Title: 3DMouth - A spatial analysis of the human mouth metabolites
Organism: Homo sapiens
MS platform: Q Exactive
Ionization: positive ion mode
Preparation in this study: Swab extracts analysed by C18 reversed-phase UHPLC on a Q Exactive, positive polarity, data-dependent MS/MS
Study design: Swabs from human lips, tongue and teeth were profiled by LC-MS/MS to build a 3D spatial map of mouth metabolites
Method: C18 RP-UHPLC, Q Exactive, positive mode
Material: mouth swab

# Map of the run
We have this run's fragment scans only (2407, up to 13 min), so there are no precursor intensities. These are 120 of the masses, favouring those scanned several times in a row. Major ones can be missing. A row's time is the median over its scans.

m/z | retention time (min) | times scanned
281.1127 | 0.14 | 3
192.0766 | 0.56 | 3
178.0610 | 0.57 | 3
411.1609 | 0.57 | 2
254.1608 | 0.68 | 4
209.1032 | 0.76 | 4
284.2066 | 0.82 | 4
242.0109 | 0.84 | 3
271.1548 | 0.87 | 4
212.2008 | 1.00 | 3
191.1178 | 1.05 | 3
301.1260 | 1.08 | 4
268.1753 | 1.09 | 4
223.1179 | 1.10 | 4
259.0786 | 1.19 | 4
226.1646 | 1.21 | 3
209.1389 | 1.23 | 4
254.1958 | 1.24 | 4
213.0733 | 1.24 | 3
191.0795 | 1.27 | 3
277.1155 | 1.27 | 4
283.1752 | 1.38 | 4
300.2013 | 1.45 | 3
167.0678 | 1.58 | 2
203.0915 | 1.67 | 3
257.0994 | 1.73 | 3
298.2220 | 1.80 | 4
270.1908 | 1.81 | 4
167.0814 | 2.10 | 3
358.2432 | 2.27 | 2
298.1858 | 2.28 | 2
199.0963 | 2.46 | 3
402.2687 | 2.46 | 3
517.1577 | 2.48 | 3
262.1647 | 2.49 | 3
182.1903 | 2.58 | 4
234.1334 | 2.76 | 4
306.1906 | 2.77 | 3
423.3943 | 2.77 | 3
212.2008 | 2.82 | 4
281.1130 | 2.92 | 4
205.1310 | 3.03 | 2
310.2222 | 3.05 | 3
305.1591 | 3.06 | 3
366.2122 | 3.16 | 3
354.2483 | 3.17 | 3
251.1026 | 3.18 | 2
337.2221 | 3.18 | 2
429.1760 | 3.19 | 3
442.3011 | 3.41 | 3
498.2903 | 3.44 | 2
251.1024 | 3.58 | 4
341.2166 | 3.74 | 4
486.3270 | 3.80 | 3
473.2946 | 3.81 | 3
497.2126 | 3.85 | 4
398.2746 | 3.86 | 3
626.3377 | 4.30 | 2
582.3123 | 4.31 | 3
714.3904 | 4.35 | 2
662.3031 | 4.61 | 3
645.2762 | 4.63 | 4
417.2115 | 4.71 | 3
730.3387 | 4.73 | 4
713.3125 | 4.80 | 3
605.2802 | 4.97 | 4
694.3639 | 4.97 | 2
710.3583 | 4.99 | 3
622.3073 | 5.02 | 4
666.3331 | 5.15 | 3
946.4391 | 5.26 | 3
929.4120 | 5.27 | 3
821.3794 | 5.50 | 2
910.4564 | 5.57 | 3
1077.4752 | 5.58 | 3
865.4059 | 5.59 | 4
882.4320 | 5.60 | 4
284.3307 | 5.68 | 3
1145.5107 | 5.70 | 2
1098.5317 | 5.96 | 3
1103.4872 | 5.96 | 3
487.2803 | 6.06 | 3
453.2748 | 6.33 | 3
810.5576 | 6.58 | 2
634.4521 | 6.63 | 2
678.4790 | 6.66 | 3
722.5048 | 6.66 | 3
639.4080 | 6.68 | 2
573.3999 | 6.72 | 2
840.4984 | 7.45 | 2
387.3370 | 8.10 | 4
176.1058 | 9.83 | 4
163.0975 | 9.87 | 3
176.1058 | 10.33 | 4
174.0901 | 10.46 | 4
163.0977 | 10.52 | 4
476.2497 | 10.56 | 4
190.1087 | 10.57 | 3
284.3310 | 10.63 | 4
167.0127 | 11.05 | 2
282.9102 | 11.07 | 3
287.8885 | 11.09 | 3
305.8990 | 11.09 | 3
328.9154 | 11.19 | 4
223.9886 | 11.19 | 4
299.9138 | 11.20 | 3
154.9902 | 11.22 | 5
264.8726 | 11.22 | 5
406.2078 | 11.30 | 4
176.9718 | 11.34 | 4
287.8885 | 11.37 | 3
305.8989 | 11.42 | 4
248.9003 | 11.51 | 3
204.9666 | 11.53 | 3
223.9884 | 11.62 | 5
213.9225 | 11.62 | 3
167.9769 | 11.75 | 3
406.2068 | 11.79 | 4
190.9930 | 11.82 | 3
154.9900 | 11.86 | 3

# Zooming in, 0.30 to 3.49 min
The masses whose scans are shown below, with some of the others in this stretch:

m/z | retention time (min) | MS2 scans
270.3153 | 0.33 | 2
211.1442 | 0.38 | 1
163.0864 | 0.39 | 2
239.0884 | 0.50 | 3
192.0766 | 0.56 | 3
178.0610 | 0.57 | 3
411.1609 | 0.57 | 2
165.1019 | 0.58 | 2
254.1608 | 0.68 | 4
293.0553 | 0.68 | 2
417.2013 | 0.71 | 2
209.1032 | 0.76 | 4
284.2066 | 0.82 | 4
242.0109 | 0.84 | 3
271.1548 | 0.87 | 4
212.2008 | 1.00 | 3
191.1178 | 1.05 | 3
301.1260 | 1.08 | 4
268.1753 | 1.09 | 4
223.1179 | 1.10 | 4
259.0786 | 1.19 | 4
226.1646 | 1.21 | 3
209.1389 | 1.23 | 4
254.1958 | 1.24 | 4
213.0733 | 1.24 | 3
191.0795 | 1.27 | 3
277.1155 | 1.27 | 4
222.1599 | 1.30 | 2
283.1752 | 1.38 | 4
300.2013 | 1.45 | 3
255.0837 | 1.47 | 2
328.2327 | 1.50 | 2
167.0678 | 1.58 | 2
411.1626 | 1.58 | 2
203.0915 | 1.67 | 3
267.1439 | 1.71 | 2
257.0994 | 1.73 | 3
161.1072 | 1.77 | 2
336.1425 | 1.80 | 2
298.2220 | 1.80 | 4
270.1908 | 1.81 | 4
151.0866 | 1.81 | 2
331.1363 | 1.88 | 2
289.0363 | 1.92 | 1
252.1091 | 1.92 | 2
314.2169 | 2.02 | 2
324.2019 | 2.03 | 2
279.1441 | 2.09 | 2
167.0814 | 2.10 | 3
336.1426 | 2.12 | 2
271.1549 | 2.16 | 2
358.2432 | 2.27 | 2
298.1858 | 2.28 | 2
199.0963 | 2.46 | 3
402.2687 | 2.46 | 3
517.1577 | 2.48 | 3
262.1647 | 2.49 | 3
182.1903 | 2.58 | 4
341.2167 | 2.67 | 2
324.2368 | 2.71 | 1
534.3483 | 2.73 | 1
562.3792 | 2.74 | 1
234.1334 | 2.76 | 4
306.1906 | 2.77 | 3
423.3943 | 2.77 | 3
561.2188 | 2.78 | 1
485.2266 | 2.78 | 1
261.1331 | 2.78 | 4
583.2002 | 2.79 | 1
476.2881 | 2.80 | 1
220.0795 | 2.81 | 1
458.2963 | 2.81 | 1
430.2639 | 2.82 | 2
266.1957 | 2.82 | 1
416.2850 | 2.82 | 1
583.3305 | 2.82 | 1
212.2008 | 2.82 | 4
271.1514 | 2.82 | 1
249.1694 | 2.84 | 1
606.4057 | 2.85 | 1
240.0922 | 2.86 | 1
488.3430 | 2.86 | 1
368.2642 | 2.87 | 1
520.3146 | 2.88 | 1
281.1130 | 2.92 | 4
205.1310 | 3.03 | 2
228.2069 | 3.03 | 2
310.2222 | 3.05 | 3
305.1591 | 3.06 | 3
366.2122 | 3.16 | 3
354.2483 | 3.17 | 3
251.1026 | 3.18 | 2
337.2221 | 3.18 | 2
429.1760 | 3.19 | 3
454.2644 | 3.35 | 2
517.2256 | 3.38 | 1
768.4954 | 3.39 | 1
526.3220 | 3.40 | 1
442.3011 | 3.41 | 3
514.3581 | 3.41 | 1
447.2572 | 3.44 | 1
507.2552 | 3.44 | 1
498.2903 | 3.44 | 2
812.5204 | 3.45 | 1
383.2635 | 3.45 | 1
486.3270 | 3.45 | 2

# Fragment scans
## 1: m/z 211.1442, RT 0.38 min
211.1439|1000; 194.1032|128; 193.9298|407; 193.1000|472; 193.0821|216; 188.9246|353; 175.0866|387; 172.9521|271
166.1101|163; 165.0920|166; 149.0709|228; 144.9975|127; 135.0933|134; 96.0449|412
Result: Ion formula C11H19N2O2+; adduct and structure open. This scan alone may not settle the call.

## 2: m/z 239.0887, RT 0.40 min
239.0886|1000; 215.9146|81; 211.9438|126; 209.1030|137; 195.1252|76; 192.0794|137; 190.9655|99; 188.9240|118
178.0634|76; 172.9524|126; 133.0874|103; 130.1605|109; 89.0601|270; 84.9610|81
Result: Ion formula probably C10H16NaO5+. Another ion of the same compound would help confirm this.

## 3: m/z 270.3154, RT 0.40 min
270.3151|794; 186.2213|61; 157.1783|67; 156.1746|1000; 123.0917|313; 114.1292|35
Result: Ion formula probably C18H40N+.
Chance of each structure for C18H40N [M]+: dihexyl(dipropyl)azanium, CCCCCC[N+](CCC)(CCC)CCCCCC 27%; not listed 73%

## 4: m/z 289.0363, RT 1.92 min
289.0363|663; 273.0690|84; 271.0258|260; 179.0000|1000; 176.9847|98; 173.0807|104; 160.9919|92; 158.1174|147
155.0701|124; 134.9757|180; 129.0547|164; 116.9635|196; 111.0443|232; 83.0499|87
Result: Likely metal adduct ion.

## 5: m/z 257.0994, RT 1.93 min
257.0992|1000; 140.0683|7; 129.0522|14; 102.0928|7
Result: Ion formula C10H18NaO6+; adduct and structure open. Another ion of the same compound would help confirm this.

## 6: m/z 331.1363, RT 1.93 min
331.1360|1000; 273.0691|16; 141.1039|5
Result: Ion formula C13H24NaO8+; adduct and structure open. Another ion of the same compound would help confirm this.

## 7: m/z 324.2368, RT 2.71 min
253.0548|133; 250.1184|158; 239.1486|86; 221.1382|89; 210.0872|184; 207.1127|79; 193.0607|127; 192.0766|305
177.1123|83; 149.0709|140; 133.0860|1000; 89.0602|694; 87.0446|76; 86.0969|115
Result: Ion formula probably C15H34NO6+. Another ion of the same compound would help confirm this.

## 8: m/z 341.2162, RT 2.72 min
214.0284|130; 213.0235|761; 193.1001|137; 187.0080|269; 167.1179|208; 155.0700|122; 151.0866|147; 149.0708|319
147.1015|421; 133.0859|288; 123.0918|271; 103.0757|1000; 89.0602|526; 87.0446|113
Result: Fragment formulas: 147.1015 C7H15O3+, 103.0757 C5H11O2+, 89.0602 C4H9O2+, 87.0446 C4H7O2+. C15H33O8+; most likely C15H32O8 as [M+H]+. No structure assigned. Class: Organooxygen compounds.
Chance of each structure for C15H32O8 [M+H]+: CC(O)COCCOCCOCCOCCOCCOCCO 8%; OCCCOCCOCCOCCOCCOCCOCCO 5%; COCCOCCOCCOCCOCCOCCOCCO 4%; not listed 83%

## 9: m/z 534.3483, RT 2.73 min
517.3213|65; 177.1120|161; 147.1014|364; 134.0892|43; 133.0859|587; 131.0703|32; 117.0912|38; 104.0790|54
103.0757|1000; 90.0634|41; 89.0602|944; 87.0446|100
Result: [M+NH4]+ of C23H48O12, probably COCCOCCOCCOCCOCCOCCOCCOCCOCCOCCOCCO.
Chance of each structure for C23H48O12 [M+NH4]+: COCCOCCOCCOCCOCCOCCOCCOCCOCCOCCOCCO 77%; not listed 23%

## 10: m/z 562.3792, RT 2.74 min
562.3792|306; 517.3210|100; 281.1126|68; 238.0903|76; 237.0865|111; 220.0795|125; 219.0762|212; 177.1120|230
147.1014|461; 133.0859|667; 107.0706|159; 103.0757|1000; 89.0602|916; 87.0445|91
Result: Ion formula probably C25H56NO12+.

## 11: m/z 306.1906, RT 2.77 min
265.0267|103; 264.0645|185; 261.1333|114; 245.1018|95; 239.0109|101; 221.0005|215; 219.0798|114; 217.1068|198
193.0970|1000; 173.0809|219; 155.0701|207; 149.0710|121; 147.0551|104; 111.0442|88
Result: Neutral losses: C2H7N to 261.1333. Ion formula probably C14H28NO6+. This scan alone may not settle the call.

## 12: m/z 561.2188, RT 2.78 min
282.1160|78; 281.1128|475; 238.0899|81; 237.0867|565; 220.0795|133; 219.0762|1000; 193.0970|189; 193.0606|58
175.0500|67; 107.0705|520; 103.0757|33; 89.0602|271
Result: Small ions: 107.0705 C4H11O3+, 89.0602 C4H9O2+. Possible markers: 89.0602 (polyethylene glycol unit). Formula: undetermined. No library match.

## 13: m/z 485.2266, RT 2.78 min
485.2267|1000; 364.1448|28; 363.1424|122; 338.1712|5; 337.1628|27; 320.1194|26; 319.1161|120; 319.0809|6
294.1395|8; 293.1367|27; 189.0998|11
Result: Assigned product ions: 363.1424 C18H20N4NaO3+, 338.1712 C19H25NNaO3+, 337.1628 C17H22N4NaO2+, 319.0809 C15H12N4NaO3+. C25H30N6NaO3+; most likely C25H30N6O3 as [M+Na]+. No structure assigned.

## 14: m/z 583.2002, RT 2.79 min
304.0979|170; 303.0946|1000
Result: Tentative formulas, best first: C22H35N2O16+, score 0.14. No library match.

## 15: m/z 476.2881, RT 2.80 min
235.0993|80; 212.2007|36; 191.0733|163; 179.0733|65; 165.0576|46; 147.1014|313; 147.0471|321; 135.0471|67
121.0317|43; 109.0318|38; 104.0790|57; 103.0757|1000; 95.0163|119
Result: Ion formula probably C20H46NO9S+.

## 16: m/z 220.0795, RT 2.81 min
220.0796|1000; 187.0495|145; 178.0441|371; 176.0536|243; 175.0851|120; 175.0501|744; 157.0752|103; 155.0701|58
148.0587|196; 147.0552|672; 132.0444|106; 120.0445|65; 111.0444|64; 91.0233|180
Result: Ion formula C11H11N2O3+; adduct and structure open. What was isolated is the M+1 isotope of that ion.

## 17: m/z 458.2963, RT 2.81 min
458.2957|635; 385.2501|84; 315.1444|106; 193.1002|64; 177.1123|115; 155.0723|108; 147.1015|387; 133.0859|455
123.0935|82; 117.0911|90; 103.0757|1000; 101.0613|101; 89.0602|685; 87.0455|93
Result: Fragment formulas: 147.1015 C7H15O3+, 103.0757 C5H11O2+, 89.0602 C4H9O2+. C20H44NO10+; most likely C20H40O10 as [M+NH4]+. No structure assigned.
Chance of each structure for C20H40O10 [M+NH4]+: CCOC(=O)CCOCCOCCOCCOCCOCCOCCOCCOC 5%; COCCOCCOCCOCCOCCOCCOCCOCCOCC1CO1 5%; not listed 90%

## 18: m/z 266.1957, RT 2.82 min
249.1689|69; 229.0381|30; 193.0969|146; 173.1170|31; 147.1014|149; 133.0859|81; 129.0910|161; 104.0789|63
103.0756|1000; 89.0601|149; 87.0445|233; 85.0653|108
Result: Ion formula probably C12H28NO5+.
Chance of each structure for C12H24O5 [M+NH4]+: 3-[2-[2-[2-(2-methoxyethoxy)ethoxy]ethoxy]ethoxy]prop-1-ene, C=CCOCCOCCOCCOCCOC 28%; not listed 72%

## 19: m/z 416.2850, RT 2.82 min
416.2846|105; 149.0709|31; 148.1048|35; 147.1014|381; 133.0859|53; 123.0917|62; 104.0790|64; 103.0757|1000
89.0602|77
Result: [M+NH4]+ of C18H38O9, probably COCCOCCOCCOCCOCCOCCOCCOCCOC. Class: Organooxygen compounds.
Chance of each structure for C18H38O9 [M+NH4]+: COCCOCCOCCOCCOCCOCCOCCOCCOC 79%; not listed 21%

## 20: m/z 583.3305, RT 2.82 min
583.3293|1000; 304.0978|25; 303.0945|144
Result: [M+Na]+ of C25H52O13; best candidate, uncertain: COCCOCCOCCOCCOCCOCCOCCOCCOCCOCCOCCOCCO. Another ion of the same compound would help confirm this.

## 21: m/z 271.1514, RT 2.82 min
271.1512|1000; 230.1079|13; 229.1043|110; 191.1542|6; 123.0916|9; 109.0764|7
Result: Neutral losses: C3H6 to 229.1043. C12H24NaO5+; most likely C12H24O5 as [M+Na]+. No structure assigned. Another ion of the same compound would help confirm this.

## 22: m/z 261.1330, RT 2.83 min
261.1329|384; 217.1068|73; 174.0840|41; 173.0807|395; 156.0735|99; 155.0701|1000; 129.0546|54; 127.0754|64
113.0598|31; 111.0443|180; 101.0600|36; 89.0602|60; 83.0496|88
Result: Likely magnesium adduct ion: MgC12H19N3O2+.

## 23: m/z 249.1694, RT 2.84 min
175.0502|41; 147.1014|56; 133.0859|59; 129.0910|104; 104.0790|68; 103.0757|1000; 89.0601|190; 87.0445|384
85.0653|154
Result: Comes out with scan 21, and the two masses fit one molecule, C12H24O5, as [M+Na]+ there and [M+H]+ here. That would make the ion C12H25O5+.

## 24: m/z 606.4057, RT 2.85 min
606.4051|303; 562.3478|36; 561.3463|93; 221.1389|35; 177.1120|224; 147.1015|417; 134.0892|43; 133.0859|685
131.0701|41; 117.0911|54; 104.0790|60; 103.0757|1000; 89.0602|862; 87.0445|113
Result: C27H60NO13+; most likely C27H56O13 as [M+NH4]+. No structure assigned.
Chance of each structure for C27H56O13 [M+NH4]+: CCOCCOCCOCCOCCOCCOCCOCCOCCOCCOCCOCCOCCOC 40%; CCCOCCOCCOCCOCCOCCOCCOCCOCCOCCOCCOCCOCCO 6%; not listed 54%

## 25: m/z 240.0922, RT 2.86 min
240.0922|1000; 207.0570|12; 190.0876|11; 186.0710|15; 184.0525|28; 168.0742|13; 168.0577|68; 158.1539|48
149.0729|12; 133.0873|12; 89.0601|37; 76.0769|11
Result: Small ions: 89.0601 C4H9O2+, 76.0769 C3H10NO+. Possible markers: 89.0601 (polyethylene glycol unit). Formula: undetermined. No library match.

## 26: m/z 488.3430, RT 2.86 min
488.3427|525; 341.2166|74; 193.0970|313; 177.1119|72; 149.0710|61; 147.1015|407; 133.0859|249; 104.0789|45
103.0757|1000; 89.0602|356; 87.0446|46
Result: Ion formula C22H50NO10+; adduct and structure open. This scan alone may not settle the call.

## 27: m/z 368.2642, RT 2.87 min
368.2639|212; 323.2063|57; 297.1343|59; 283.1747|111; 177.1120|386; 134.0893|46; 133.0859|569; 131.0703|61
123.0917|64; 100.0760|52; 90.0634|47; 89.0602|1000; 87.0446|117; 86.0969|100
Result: Ion formula probably C17H38NO7+. Another ion of the same compound would help confirm this.

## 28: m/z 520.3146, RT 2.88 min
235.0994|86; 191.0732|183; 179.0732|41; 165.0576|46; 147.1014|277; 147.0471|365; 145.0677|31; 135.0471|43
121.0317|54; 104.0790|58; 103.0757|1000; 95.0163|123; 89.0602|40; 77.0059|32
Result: Ion formula probably C22H50NO10S+.

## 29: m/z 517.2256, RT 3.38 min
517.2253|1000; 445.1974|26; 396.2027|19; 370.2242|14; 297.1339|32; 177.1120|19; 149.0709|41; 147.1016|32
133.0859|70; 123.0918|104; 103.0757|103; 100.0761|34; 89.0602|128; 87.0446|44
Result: Small ions: 89.0602 C4H9O2+, 87.0446 C4H7O2+. Possible markers: 89.0602 (polyethylene glycol unit). Formula: undetermined. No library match.

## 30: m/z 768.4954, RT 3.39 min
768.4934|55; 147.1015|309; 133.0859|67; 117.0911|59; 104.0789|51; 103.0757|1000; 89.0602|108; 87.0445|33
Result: [M+NH4]+ of C34H70O17; best candidate, uncertain: COCCOCCOCCOCCOCCOCCOCCOCCOCCOCCOCCOCCOCCOCCOCCOCCOC.
Chance of each structure for C34H70O17 [M+NH4]+: COCCOCCOCCOCCOCCOCCOCCOCCOCCOCCOCCOCCOCCOCCOCCOCCOC 64%; not listed 36%

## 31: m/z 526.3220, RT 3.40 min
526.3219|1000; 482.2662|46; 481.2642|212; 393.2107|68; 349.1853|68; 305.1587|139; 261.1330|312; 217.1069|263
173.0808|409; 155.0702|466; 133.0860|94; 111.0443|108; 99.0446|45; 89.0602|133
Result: Neutral losses: C2H7N to 481.2642. Fragment formulas: 481.2642 C22H41O11+, 261.1330 C12H21O6+, 217.1069 C10H17O5+, 173.0808 C8H13O4+. Ion formula probably C24H48NO11+.

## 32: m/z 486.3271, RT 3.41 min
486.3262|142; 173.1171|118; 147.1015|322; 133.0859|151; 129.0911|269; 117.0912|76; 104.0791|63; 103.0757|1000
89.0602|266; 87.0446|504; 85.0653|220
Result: Assigned product ions: 147.1015 C7H15O3+, 103.0757 C5H11O2+, 87.0446 C4H7O2+. [M+NH4]+ of C22H44O10; best candidate, uncertain: C=CCOCCOCCOCCOCCOCCOCCOCCOCCOCCOC.
Chance of each structure for C22H44O10 [M+NH4]+: C=CCOCCOCCOCCOCCOCCOCCOCCOCCOCCOC 61%; not listed 39%

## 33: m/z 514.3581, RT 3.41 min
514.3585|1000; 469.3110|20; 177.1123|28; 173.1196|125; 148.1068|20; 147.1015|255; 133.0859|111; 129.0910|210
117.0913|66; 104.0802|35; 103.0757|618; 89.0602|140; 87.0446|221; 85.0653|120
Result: Small ions: 89.0602 C4H9O2+, 87.0446 C4H7O2+. Possible markers: 89.0602 (polyethylene glycol unit). Formula: undetermined. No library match.

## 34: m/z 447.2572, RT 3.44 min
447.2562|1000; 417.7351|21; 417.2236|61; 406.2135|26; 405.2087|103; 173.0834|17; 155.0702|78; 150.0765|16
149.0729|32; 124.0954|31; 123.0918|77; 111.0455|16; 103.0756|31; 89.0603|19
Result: Ion formula C20H40NaO9+; adduct and structure open. Another ion of the same compound would help confirm this.

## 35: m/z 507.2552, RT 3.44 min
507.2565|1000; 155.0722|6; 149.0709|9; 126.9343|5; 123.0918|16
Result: Appears at about the same time as scan 32, and the two masses fit one molecule, C22H44O10, as [M+NH4]+ there and [M+K]+ here. The ion is then C22H44KO10+.

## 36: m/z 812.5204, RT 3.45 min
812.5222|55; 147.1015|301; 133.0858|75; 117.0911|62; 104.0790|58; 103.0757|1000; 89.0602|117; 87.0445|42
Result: [M+NH4]+ of C36H74O18; best candidate, uncertain: COCCOCCOCCOCCOCCOCCOCCOCCOCCOCCOCCOCCOCCOCCOCCOCCOCCOC. Class: Organooxygen compounds.
Chance of each structure for C36H74O18 [M+NH4]+: COCCOCCOCCOCCOCCOCCOCCOCCOCCOCCOCCOCCOCCOCCOCCOCCOCCOC 58%; COCCOCCOCCOCCOCCOCC(COCCOCCOCCOCCOCCOC)OCCOCCOCCOCCOCCOC 5%; not listed 37%

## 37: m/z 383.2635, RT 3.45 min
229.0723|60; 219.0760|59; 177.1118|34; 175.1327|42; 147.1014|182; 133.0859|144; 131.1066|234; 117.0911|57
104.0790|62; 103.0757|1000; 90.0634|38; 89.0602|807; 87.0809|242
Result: Assigned ions: 103.0757 C5H11O2+, 89.0602 C4H9O2+, 87.0809 C5H11O+. [M+H]+ of C18H38O8; best candidate, uncertain: CCCOCCOCCOCCOCCOCCOCCOCCOC. Class: Organooxygen compounds.
Chance of each structure for C18H38O8 [M+H]+: CCCOCCOCCOCCOCCOCCOCCOCCOC 52%; COCCOCCOCCOCCOCCOCCOCCOC(C)C 13%; not listed 35%

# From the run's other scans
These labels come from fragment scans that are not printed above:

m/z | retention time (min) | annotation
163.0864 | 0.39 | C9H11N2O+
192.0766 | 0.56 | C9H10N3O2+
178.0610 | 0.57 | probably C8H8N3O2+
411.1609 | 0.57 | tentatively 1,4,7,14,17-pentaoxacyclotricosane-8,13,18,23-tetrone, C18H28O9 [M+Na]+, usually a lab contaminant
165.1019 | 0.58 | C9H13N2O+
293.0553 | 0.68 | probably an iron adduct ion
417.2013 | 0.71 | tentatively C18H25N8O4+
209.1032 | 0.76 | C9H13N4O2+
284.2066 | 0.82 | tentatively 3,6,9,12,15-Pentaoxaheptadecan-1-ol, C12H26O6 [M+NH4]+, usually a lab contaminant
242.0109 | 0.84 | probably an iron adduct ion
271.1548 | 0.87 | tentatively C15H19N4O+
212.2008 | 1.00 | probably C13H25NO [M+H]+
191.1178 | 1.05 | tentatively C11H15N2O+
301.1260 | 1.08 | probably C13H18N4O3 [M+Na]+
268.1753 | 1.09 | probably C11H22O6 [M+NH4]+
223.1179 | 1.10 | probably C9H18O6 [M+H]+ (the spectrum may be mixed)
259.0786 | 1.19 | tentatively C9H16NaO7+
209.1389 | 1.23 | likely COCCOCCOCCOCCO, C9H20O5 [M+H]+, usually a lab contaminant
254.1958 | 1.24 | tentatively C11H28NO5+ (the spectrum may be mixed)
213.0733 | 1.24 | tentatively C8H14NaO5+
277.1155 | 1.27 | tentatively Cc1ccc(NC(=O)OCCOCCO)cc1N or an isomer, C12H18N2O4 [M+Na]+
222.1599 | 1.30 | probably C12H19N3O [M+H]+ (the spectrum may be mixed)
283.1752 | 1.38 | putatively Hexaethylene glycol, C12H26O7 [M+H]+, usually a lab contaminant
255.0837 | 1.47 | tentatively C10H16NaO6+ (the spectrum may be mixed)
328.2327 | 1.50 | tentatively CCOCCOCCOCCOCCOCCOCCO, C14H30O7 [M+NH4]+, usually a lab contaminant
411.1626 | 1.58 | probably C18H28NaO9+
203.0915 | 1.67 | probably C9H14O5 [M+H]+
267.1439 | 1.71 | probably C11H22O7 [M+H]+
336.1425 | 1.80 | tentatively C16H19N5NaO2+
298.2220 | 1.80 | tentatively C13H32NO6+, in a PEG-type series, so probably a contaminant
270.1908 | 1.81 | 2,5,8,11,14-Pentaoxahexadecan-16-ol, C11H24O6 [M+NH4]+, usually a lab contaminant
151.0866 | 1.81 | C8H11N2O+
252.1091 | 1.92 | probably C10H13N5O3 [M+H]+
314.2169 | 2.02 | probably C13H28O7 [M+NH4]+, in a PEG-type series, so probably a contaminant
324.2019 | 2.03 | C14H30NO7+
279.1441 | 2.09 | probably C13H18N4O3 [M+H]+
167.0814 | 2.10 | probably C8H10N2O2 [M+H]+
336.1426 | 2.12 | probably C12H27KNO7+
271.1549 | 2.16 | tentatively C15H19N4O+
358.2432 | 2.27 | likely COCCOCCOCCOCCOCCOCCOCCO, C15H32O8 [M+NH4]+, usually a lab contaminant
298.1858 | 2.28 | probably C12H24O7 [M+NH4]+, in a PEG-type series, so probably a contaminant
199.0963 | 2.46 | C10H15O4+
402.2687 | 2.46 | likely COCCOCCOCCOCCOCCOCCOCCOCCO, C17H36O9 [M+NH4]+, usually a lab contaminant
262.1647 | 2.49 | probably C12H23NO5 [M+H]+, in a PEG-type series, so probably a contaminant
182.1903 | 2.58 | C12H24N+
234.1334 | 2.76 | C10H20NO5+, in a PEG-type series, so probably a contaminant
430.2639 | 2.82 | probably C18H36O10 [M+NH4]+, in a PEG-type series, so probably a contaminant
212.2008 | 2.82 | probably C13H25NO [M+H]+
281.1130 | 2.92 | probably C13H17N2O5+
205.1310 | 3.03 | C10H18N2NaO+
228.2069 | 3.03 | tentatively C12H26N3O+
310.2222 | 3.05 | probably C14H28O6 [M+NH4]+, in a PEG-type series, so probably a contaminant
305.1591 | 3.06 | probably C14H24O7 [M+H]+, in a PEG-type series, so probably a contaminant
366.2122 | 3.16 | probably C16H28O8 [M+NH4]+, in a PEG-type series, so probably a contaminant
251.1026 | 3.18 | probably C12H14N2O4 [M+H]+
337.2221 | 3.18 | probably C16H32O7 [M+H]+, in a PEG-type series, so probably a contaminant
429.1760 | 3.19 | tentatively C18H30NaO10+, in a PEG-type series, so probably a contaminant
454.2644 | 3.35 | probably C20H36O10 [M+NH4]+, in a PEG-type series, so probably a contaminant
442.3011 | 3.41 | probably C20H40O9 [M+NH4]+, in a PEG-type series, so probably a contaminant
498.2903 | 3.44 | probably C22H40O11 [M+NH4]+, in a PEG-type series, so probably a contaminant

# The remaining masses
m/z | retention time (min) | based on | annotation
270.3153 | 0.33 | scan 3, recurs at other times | tentatively C18H40N+ (perhaps background, or a peak's tail)
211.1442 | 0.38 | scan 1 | probably C11H19N2O2+
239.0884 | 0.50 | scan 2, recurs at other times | tentatively C10H16NaO5+ (perhaps background, or a peak's tail)
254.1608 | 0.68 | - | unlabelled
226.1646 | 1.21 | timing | probably [M+NH4]+ of the molecule that gives 209.1389 (likely COCCOCCOCCOCCO), usually a lab contaminant
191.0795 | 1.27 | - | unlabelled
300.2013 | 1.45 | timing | probably [M+NH4]+ of the molecule that gives 283.1752 (putatively Hexaethylene glycol), usually a lab contaminant
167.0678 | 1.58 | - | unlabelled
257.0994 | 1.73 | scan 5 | probably C10H18NaO6+
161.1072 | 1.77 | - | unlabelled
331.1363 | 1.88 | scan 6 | probably C13H24NaO8+
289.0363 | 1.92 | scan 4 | probably a metal adduct ion
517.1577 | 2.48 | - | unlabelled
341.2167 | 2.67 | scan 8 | probably C15H32O8 [M+H]+
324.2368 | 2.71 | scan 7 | tentatively C15H34NO6+
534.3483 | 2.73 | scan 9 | likely COCCOCCOCCOCCOCCOCCOCCOCCOCCOCCOCCO, C23H48O12 [M+NH4]+, usually a lab contaminant
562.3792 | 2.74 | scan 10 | tentatively C25H56NO12+, in a PEG-type series, so probably a contaminant
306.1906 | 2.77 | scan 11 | tentatively C14H28NO6+, in a PEG-type series, so probably a contaminant
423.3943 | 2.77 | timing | probably [2M+H]+ of the molecule that gives 212.2008 (C13H25NO)
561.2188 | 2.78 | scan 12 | unlabelled
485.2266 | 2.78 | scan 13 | probably C25H30N6O3 [M+Na]+
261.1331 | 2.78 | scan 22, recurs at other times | probably a magnesium adduct ion (perhaps background, or a peak's tail)
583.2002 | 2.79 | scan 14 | unlabelled
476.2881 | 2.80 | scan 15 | tentatively C20H46NO9S+, in a PEG-type series, so probably a contaminant
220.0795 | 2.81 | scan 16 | perhaps an isotope peak of C11H11N2O3+
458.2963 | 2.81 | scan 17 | probably C20H40O10 [M+NH4]+, in a PEG-type series, so probably a contaminant
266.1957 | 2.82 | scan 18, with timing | probably [M+NH4]+ of the molecule that gives 249.1694 (C12H24O5), in a PEG-type series, so probably a contaminant
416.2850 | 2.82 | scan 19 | likely COCCOCCOCCOCCOCCOCCOCCOCCOC, C18H38O9 [M+NH4]+, usually a lab contaminant
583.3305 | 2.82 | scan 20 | tentatively COCCOCCOCCOCCOCCOCCOCCOCCOCCOCCOCCOCCO, C25H52O13 [M+Na]+, usually a lab contaminant
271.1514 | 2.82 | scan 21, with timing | probably [M+Na]+ of the molecule that gives 249.1694 (C12H24O5), in a PEG-type series, so probably a contaminant
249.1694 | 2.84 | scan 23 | probably C12H24O5 [M+H]+, in a PEG-type series, so probably a contaminant
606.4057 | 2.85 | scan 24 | probably C27H56O13 [M+NH4]+, in a PEG-type series, so probably a contaminant
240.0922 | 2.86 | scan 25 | unlabelled
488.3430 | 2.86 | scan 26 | probably C22H50NO10+
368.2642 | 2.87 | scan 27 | tentatively C17H38NO7+
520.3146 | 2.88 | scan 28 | tentatively C22H50NO10S+, in a PEG-type series, so probably a contaminant
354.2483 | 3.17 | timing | probably [M+NH4]+ of the molecule that gives 337.2221 (C16H32O7), in a PEG-type series, so probably a contaminant
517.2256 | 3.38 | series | probably a PEG-type polymer or detergent, in a series with steps of C2H4O
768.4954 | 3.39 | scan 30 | tentatively COCCOCCOCCOCCOCCOCCOCCOCCOCCOCCOCCOCCOCCOCCOCCOCCOC, C34H70O17 [M+NH4]+, usually a lab contaminant
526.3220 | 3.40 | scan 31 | tentatively C24H48NO11+, in a PEG-type series, so probably a contaminant
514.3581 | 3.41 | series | probably a PEG-type polymer or detergent, in a series with steps of C2H4O
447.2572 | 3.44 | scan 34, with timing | probably [M+Na]+ of the molecule that gives 442.3011 (C20H40O9), in a PEG-type series, so probably a contaminant
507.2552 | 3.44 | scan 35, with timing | probably [M+K]+ of the molecule that gives 486.3270 (tentatively C=CCOCCOCCOCCOCCOCCOCCOCCOCCOCCOC), usually a lab contaminant
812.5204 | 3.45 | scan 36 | tentatively COCCOCCOCCOCCOCCOCCOCCOCCOCCOCCOCCOCCOCCOCCOCCOCCOCCOC, C36H74O18 [M+NH4]+, usually a lab contaminant
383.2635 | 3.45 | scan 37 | tentatively CCCOCCOCCOCCOCCOCCOCCOCCOC, C18H38O8 [M+H]+, usually a lab contaminant
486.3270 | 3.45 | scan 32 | tentatively C=CCOCCOCCOCCOCCOCCOCCOCCOCCOCCOC, C22H44O10 [M+NH4]+, usually a lab contaminant

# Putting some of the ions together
- At 1.23 min, 2 masses probably come from one molecule, likely COCCOCCOCCOCCO (C9H20O5), usually a lab contaminant: 209.1389 [M+H]+ and 226.1646 [M+NH4]+.
- At 1.38 min, 2 masses probably come from one molecule, putatively Hexaethylene glycol (C12H26O7), usually a lab contaminant: 283.1752 [M+H]+ and 300.2013 [M+NH4]+.
- At 2.82 min, 2 masses probably come from one molecule, C13H25NO: 212.2008 [M+H]+ and 423.3943 [2M+H]+.
- At 2.84 min, 3 masses probably come from one molecule, C12H24O5, in a PEG-type series, so probably a contaminant: 249.1694 [M+H]+, 271.1514 [M+Na]+ and 266.1957 [M+NH4]+.
- At 3.18 min, 2 masses probably come from one molecule, C16H32O7, in a PEG-type series, so probably a contaminant: 337.2221 [M+H]+ and 354.2483 [M+NH4]+.
- At 3.41 min, 2 masses probably come from one molecule, C20H40O9, in a PEG-type series, so probably a contaminant: 442.3011 [M+NH4]+ and 447.2572 [M+Na]+.
- At 3.45 min, 2 masses probably come from one molecule, tentatively C=CCOCCOCCOCCOCCOCCOCCOCCOCCOCCOC (C22H44O10), usually a lab contaminant: 486.3270 [M+NH4]+ and 507.2552 [M+K]+.